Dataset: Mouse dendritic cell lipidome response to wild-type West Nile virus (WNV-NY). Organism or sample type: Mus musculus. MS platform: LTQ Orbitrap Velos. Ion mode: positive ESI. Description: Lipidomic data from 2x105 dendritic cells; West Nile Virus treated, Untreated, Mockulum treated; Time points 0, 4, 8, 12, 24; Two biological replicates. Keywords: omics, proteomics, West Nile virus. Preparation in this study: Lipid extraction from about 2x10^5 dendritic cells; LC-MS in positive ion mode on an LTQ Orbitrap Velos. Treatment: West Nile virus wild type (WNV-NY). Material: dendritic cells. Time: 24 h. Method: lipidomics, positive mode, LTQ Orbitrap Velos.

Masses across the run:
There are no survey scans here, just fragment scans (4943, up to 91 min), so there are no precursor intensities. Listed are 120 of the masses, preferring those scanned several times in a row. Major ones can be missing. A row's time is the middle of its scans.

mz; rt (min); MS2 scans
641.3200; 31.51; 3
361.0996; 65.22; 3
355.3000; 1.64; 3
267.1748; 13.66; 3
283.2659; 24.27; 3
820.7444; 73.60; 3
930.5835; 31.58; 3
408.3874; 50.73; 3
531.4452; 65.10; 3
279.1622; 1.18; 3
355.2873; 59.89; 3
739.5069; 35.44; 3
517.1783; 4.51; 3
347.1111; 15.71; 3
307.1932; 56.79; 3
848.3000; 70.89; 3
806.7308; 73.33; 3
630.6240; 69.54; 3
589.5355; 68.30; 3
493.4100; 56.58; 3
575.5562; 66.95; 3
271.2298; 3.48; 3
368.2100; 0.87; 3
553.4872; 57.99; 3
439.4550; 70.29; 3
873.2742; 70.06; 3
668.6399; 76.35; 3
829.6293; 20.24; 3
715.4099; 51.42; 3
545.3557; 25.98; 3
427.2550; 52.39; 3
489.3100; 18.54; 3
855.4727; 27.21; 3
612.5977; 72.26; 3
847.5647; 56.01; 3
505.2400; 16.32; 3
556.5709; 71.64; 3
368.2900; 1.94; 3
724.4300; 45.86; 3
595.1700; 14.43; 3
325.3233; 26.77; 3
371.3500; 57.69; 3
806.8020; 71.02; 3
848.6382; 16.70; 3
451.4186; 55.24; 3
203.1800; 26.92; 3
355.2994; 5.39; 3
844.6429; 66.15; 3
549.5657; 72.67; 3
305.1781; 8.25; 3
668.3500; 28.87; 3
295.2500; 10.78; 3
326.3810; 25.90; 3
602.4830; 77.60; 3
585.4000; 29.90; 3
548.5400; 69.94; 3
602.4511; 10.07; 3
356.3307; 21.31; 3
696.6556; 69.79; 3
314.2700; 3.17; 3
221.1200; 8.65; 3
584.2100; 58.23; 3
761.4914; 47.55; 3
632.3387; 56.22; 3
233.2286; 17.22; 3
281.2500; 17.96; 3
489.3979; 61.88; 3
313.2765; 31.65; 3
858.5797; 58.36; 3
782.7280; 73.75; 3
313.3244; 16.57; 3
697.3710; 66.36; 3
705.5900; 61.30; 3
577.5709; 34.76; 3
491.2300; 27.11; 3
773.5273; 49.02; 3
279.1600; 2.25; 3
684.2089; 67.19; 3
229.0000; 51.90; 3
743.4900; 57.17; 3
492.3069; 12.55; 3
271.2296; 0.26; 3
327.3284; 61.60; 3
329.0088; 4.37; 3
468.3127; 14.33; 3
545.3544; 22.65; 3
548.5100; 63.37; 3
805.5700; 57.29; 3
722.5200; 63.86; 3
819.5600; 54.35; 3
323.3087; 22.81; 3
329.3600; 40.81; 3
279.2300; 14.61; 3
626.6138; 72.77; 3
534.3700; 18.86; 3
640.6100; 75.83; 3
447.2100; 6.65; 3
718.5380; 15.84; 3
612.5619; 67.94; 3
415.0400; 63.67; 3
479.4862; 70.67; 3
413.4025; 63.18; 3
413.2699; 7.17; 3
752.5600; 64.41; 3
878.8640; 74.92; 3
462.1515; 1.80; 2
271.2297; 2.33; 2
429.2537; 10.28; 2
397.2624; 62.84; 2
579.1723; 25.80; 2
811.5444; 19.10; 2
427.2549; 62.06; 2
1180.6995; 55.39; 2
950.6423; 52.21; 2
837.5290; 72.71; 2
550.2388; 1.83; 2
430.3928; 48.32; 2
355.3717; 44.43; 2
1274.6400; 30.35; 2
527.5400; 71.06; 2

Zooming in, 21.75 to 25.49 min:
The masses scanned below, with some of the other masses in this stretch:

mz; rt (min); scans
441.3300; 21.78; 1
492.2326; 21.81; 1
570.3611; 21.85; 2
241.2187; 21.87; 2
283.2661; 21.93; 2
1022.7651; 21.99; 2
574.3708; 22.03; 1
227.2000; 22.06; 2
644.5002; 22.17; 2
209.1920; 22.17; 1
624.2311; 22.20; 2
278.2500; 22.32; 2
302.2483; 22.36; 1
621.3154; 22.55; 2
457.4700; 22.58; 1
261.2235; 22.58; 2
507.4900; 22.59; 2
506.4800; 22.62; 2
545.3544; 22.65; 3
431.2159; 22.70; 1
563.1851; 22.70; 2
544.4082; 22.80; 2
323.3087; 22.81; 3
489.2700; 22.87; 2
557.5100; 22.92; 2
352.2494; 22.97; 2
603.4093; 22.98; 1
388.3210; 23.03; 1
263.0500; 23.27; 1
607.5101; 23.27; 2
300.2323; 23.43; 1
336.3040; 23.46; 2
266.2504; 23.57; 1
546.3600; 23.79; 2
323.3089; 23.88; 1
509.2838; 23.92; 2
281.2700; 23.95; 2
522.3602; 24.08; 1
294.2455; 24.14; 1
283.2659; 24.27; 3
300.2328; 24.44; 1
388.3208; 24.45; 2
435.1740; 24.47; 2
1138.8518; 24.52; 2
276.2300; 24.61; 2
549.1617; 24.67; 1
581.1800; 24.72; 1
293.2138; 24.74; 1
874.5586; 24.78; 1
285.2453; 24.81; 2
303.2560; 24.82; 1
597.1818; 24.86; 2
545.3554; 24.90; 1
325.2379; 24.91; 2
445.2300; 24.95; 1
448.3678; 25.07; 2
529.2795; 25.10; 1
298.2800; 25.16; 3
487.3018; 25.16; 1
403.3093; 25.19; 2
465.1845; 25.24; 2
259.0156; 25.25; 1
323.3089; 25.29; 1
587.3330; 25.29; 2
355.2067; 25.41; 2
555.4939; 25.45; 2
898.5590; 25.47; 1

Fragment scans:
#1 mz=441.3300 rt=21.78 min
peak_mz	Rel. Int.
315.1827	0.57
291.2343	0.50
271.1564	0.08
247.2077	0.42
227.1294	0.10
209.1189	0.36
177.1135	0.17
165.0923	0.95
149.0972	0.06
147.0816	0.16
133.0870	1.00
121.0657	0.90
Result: By mass alone: 149.0972 C10H13O+, 133.0870 C6H13O3+, 121.0657 C8H9O+. Often a marker: 133.0870 (polyethylene glycol unit); isomers are possible.

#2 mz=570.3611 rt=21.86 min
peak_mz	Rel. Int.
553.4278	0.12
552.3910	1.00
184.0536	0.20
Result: Composition C30H53NO7P+; not identified further. A better scan would help confirm this. Some main peaks are unassigned, so the spectrum may be mixed.

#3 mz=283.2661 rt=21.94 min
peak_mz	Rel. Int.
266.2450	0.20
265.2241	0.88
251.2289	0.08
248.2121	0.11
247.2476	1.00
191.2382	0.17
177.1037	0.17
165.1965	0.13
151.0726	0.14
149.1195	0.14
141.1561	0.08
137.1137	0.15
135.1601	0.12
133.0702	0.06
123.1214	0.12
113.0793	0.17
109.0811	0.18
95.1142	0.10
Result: Composition C18H35O2+; not identified further. A better scan would help confirm this. Some main peaks are unassigned, so the spectrum may be mixed.

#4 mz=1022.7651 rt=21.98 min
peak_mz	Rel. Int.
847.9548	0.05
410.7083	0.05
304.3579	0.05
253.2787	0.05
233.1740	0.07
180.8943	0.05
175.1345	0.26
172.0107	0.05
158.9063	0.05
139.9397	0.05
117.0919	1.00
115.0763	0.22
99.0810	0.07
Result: Tentatively CC(O)COC(C)COC(C)COC(C)COC(C)COC(C)COC(C)COC(C)COC(C)COC(C)COC(C)COC(C)COC(C)COC(C)COC(C)COC(C)COC(C)CO (C51H104O18, [M+NH4]+). (p = 0.57).
Chance of each structure for C51H104O18 [M+NH4]+: CC(O)COC(C)COC(C)COC(C)COC(C)COC(C)COC(C)COC(C)COC(C)COC(C)COC(C)COC(C)COC(C)COC(C)COC(C)COC(C)COC(C)CO: 57%; other: 43%
Peak formulas, by exact mass: m/z 99.0810 C6H11O+; m/z 115.0763 C6H11O2+; m/z 117.0919 C6H13O2+; m/z 172.0107 C2H6NO8+; m/z 175.1345 C9H19O3+

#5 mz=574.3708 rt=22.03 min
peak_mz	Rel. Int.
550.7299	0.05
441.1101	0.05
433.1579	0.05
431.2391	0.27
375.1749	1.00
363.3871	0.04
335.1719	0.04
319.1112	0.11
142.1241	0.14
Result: By mass alone: 142.1241 C8H16NO+. Formula candidates: C33H53NO5P+ 0.26.

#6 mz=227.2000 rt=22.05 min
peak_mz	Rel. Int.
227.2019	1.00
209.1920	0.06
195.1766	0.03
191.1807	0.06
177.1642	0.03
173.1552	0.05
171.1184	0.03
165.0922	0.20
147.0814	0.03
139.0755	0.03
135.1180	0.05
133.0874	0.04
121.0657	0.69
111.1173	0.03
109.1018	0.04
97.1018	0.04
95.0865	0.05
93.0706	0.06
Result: Likely formula C14H26O2 ([M+H]+, ion C14H27O2+).

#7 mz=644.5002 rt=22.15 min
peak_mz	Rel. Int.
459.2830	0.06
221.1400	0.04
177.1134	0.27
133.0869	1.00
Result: Tentatively CCCCCCCCCCCCOCCOCCOCCOCCOCCOCCOCCOCCOCCOCCO or a related isomer (C32H66O11, [M+NH4]+). (p = 0.68). Class: Organooxygen compounds.
Peak formulas, by exact mass: m/z 133.0869 C6H13O3+; m/z 177.1134 C8H17O4+; m/z 221.1400 C10H21O5+; m/z 459.2830 C20H43O11+

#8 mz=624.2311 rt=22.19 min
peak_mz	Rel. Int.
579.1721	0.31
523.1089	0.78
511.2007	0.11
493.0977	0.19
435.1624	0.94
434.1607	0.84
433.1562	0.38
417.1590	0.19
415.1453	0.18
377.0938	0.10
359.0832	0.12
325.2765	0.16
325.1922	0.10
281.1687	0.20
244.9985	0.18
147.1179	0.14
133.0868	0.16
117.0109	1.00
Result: Precursor loses C2H7N to 579.1721. By mass alone: 147.1179 C11H15+, 133.0868 C6H13O3+. Often a marker: 133.0868 (polyethylene glycol unit); isomers are possible.

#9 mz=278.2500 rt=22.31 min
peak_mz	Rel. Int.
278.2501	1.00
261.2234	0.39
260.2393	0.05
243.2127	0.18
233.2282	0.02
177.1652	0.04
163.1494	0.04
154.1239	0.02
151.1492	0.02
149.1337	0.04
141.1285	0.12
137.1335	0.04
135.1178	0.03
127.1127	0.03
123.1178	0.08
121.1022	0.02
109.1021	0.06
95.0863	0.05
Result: Tentatively the lipid FA 18:3 amide (C18H31NO, [M+H]+). (p = 0.69).
Peak formulas, by exact mass: m/z 95.0863 C7H11+; m/z 109.1021 C8H13+; m/z 121.1022 C9H13+; m/z 123.1178 C9H15+; m/z 127.1127 C8H15O+; m/z 135.1178 C10H15+; m/z 137.1335 C10H17+; m/z 141.1285 C9H17O+; m/z 149.1337 C11H17+; m/z 151.1492 C11H19+; m/z 154.1239 C9H16NO+; m/z 163.1494 C12H19+; m/z 177.1652 C13H21+; m/z 233.2282 C17H29+; m/z 243.2127 C18H27+; m/z 260.2393 C18H30N+; m/z 261.2234 C18H29O+; m/z 278.2501 C18H32NO+ (precursor)

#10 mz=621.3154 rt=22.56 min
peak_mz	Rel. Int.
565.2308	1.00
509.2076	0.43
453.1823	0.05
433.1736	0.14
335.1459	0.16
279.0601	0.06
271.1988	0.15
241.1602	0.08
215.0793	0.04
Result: Composition C33H51O7P2+; not identified further. A better scan would help confirm this. Some main peaks are unassigned, so the spectrum may be mixed.

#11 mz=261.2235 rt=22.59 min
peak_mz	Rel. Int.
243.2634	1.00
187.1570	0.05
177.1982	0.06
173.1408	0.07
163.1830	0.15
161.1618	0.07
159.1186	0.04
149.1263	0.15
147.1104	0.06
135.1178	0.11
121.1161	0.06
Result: Composition C18H29O+; not identified further. A better scan would help confirm this. Some main peaks are unassigned, so the spectrum may be mixed.

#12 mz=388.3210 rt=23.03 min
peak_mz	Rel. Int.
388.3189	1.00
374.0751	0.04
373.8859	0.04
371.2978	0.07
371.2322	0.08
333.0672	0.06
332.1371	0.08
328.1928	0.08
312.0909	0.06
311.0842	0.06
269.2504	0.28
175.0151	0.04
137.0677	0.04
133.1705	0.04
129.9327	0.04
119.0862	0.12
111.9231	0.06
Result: By mass alone: 119.0862 C9H11+. Formula candidates: C20H42N3O4+ 0.20.

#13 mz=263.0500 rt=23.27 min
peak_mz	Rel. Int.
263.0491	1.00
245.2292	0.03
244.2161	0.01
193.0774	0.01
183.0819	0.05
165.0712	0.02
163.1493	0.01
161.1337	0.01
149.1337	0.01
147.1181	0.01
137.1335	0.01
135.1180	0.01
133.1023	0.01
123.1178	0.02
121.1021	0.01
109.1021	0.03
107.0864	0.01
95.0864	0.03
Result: Precursor loses HPO3 to 183.0819, H3PO4 to 165.0712.

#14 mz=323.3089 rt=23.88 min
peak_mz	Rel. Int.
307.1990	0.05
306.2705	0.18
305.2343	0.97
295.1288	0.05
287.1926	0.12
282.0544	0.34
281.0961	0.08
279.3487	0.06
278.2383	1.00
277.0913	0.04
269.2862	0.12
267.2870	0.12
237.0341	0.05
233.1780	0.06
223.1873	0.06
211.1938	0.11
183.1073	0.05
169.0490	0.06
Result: Tentative composition C20H39N2O+. Some main peaks are unassigned, so the spectrum may be mixed.

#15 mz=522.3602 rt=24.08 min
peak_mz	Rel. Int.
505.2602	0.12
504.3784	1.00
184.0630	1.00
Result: Composition C26H53NO7P+; not identified further. A better scan would help confirm this. Some main peaks are unassigned, so the spectrum may be mixed.

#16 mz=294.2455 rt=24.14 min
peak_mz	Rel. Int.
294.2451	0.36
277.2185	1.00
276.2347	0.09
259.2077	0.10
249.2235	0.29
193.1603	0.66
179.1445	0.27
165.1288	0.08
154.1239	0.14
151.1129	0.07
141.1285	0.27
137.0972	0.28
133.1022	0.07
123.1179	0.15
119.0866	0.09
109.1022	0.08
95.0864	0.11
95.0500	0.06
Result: Tentative composition C18H32NO2+. (p = 0.81).
Peak formulas, by exact mass: m/z 95.0500 C6H7O+; m/z 95.0864 C7H11+; m/z 109.1022 C8H13+; m/z 119.0866 C9H11+; m/z 123.1179 C9H15+; m/z 133.1022 C10H13+; m/z 137.0972 C9H13O+; m/z 141.1285 C9H17O+; m/z 151.1129 C10H15O+; m/z 154.1239 C9H16NO+; m/z 165.1288 C11H17O+; m/z 179.1445 C12H19O+; m/z 193.1603 C13H21O+; m/z 249.2235 C17H29O+; m/z 259.2077 C18H27O+; m/z 276.2347 C18H30NO+; m/z 277.2185 C18H29O2+; m/z 294.2451 C18H32NO2+ (precursor)

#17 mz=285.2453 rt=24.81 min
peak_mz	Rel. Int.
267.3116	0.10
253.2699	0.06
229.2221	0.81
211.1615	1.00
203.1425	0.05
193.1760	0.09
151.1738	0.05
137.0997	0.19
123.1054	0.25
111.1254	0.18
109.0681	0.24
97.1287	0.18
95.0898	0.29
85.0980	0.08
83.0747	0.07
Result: Composition C17H33O3+; not identified further. A better scan would help confirm this. Some main peaks are unassigned, so the spectrum may be mixed.

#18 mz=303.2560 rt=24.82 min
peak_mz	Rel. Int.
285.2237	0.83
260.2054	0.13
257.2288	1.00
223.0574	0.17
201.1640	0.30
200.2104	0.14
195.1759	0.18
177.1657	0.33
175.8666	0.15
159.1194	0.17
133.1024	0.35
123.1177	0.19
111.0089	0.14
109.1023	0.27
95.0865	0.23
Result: Tentative composition C17H35O4+. This ion alone may not settle the call.

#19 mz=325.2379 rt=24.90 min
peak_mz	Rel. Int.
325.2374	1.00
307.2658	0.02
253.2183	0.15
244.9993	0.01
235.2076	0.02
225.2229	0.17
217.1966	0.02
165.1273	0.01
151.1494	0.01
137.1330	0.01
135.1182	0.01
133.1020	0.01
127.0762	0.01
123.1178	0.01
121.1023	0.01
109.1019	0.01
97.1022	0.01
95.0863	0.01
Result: By mass alone: 151.1494 C11H19+, 137.1330 C10H17+, 135.1182 C10H15+, 127.0762 C7H11O2+, 109.1019 C8H13+, 97.1022 C7H13+, 95.0863 C7H11+. Formula candidates: C17H34NaO4+ 0.10.

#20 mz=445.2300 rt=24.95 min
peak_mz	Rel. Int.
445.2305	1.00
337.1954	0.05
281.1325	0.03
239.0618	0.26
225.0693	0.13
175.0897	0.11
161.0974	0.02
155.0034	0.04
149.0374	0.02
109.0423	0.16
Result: Formula candidates: C22H39O5P2+ 0.15.

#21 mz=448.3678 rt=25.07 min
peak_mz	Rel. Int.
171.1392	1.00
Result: Tentative composition C24H50NO6+. A better scan would help confirm this. (p = 0.72).
Peak formulas, by exact mass: m/z 171.1392 C10H19O2+

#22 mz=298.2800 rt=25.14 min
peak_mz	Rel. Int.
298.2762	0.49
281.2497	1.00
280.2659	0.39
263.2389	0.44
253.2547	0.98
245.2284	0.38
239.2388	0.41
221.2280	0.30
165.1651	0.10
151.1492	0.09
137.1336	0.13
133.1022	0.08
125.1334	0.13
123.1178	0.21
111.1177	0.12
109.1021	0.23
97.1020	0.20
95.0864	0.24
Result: By mass alone: 97.1020 C7H13+, 95.0864 C7H11+.

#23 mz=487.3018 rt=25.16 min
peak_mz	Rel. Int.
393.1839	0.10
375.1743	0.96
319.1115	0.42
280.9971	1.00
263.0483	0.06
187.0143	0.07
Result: Likely formula C29H43O4P ([M+H]+, ion C29H44O4P+). (p = 0.88). Class: Organic phosphoric acids and derivatives. A better scan would help confirm this.
Chance of each structure for C29H43O4P [M+H]+: CC(C)(C)c1cc2c(c(C(C)(C)C)c1)OP(=O)(O)Oc1c(cc(C(C)(C)C)cc1C(C)(C)C)C2: 43%; CC(C)(C)c1ccc2c(C(C)(C)C)c1Cc1c(C(C)(C)C)ccc(c1C(C)(C)C)OP(=O)(O)O2: 3%; COP1(=O)Oc2c(cc(C(C)(C)C)cc2C(C)(C)C)-c2cc(C(C)(C)C)cc(C(C)(C)C)c2O1: 3%; CC(C)(C)c1cc2c(c(C(C)(C)C)c1)Cc1c(cc(C(C)(C)C)cc1C(C)(C)C)OP(=O)(O)O2: 3%; other: 48%
Peak formulas, by exact mass: m/z 263.0483 C13H12O4P+; m/z 319.1115 C17H20O4P+; m/z 375.1743 C21H28O4P+

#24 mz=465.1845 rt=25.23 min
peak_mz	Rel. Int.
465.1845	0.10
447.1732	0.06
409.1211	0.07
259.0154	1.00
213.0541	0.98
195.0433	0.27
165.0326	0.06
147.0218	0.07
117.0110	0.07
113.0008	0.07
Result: Formula candidates: C20H35O8P2+ 0.71. If right, neutral C20H34O8P2, [M+H]+. Assuming C20H35O8P2+: fragment formulas: 447.1732 C20H33O7P2+, 409.1211 C16H27O8P2+, 259.0154 C6H13O7P2+, 195.0433 C6H12O5P+, 165.0326 C5H10O4P+, 147.0218 C5H8O3P+, 113.0008 CH6O4P+.

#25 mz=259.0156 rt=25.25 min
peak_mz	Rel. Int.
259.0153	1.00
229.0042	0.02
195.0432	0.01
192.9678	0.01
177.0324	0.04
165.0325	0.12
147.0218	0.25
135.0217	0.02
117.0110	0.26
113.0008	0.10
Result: Reads as calcium adduct ion (CaC5H14NO6Cl+). (p = 0.64)

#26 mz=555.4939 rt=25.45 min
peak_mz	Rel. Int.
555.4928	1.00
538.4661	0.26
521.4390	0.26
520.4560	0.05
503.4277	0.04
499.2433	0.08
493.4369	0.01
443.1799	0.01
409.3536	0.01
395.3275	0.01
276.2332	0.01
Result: Precursor loses NH3 to 538.4661, H2O + NH3 to 520.4560. Formula candidates: C36H63N2O2+ 0.66. If right, neutral C36H62N2O2, [M+H]+. Assuming C36H63N2O2+: assigned product ions: 538.4661 C36H60NO2+, 520.4560 C36H58NO+.

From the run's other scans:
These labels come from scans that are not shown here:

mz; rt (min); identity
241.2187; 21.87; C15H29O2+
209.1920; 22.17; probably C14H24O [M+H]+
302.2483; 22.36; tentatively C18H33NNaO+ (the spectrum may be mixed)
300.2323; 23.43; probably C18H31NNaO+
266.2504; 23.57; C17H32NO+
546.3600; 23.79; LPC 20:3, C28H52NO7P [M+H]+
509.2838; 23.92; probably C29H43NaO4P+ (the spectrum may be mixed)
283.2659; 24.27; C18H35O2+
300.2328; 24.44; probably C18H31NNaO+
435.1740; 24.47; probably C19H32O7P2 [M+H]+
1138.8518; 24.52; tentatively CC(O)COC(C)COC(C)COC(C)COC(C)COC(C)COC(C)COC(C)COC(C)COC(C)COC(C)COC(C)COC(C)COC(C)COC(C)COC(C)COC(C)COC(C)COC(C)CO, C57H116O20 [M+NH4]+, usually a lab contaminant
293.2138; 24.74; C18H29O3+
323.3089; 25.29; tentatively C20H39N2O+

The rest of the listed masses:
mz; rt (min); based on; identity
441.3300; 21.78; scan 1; unassigned
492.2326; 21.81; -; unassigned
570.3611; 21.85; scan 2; probably C30H53NO7P+ (the spectrum may be mixed)
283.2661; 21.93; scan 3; probably C18H35O2+ (the spectrum may be mixed)
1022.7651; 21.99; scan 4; tentatively CC(O)COC(C)COC(C)COC(C)COC(C)COC(C)COC(C)COC(C)COC(C)COC(C)COC(C)COC(C)COC(C)COC(C)COC(C)COC(C)COC(C)CO, C51H104O18 [M+NH4]+, usually a lab contaminant
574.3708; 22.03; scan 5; unassigned
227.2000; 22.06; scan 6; probably C14H26O2 [M+H]+
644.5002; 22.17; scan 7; tentatively CCCCCCCCCCCCOCCOCCOCCOCCOCCOCCOCCOCCOCCOCCO or an isomer, C32H66O11 [M+NH4]+, usually a lab contaminant
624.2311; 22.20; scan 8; unassigned
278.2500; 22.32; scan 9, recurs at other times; tentatively FA 18:3 amide, C18H31NO [M+H]+ (perhaps background, or a peak's tail)
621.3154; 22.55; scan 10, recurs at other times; probably C33H51O7P2+ (the spectrum may be mixed) (perhaps background, or a peak's tail)
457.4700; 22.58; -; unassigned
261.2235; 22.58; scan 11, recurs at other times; probably C18H29O+ (the spectrum may be mixed) (perhaps background, or a peak's tail)
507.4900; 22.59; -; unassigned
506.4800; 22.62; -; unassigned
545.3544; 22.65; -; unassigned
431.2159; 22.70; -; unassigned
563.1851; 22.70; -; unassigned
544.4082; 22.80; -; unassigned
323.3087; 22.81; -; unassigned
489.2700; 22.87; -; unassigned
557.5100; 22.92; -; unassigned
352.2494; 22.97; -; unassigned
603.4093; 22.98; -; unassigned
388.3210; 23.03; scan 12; unassigned
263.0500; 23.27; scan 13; unassigned
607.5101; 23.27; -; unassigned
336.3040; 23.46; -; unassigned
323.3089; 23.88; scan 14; tentatively C20H39N2O+ (the spectrum may be mixed)
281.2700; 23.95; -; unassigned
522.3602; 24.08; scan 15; probably C26H53NO7P+ (the spectrum may be mixed)
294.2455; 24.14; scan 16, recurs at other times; tentatively C18H32NO2+ (perhaps background, or a peak's tail)
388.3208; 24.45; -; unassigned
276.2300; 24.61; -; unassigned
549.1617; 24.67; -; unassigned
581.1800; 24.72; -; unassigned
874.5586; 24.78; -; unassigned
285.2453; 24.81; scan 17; probably C17H33O3+ (the spectrum may be mixed)
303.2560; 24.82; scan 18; tentatively C17H35O4+
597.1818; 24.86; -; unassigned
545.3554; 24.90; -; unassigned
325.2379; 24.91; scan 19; unassigned
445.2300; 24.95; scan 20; unassigned
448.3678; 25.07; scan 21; tentatively C24H50NO6+
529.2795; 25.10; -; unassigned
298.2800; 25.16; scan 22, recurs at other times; unassigned (perhaps background, or a peak's tail)
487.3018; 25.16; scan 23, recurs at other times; probably C29H43O4P [M+H]+ (perhaps background, or a peak's tail)
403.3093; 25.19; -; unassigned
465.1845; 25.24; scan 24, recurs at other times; unassigned (perhaps background, or a peak's tail)
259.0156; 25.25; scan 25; probably a calcium adduct ion
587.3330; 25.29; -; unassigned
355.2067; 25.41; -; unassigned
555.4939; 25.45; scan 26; unassigned
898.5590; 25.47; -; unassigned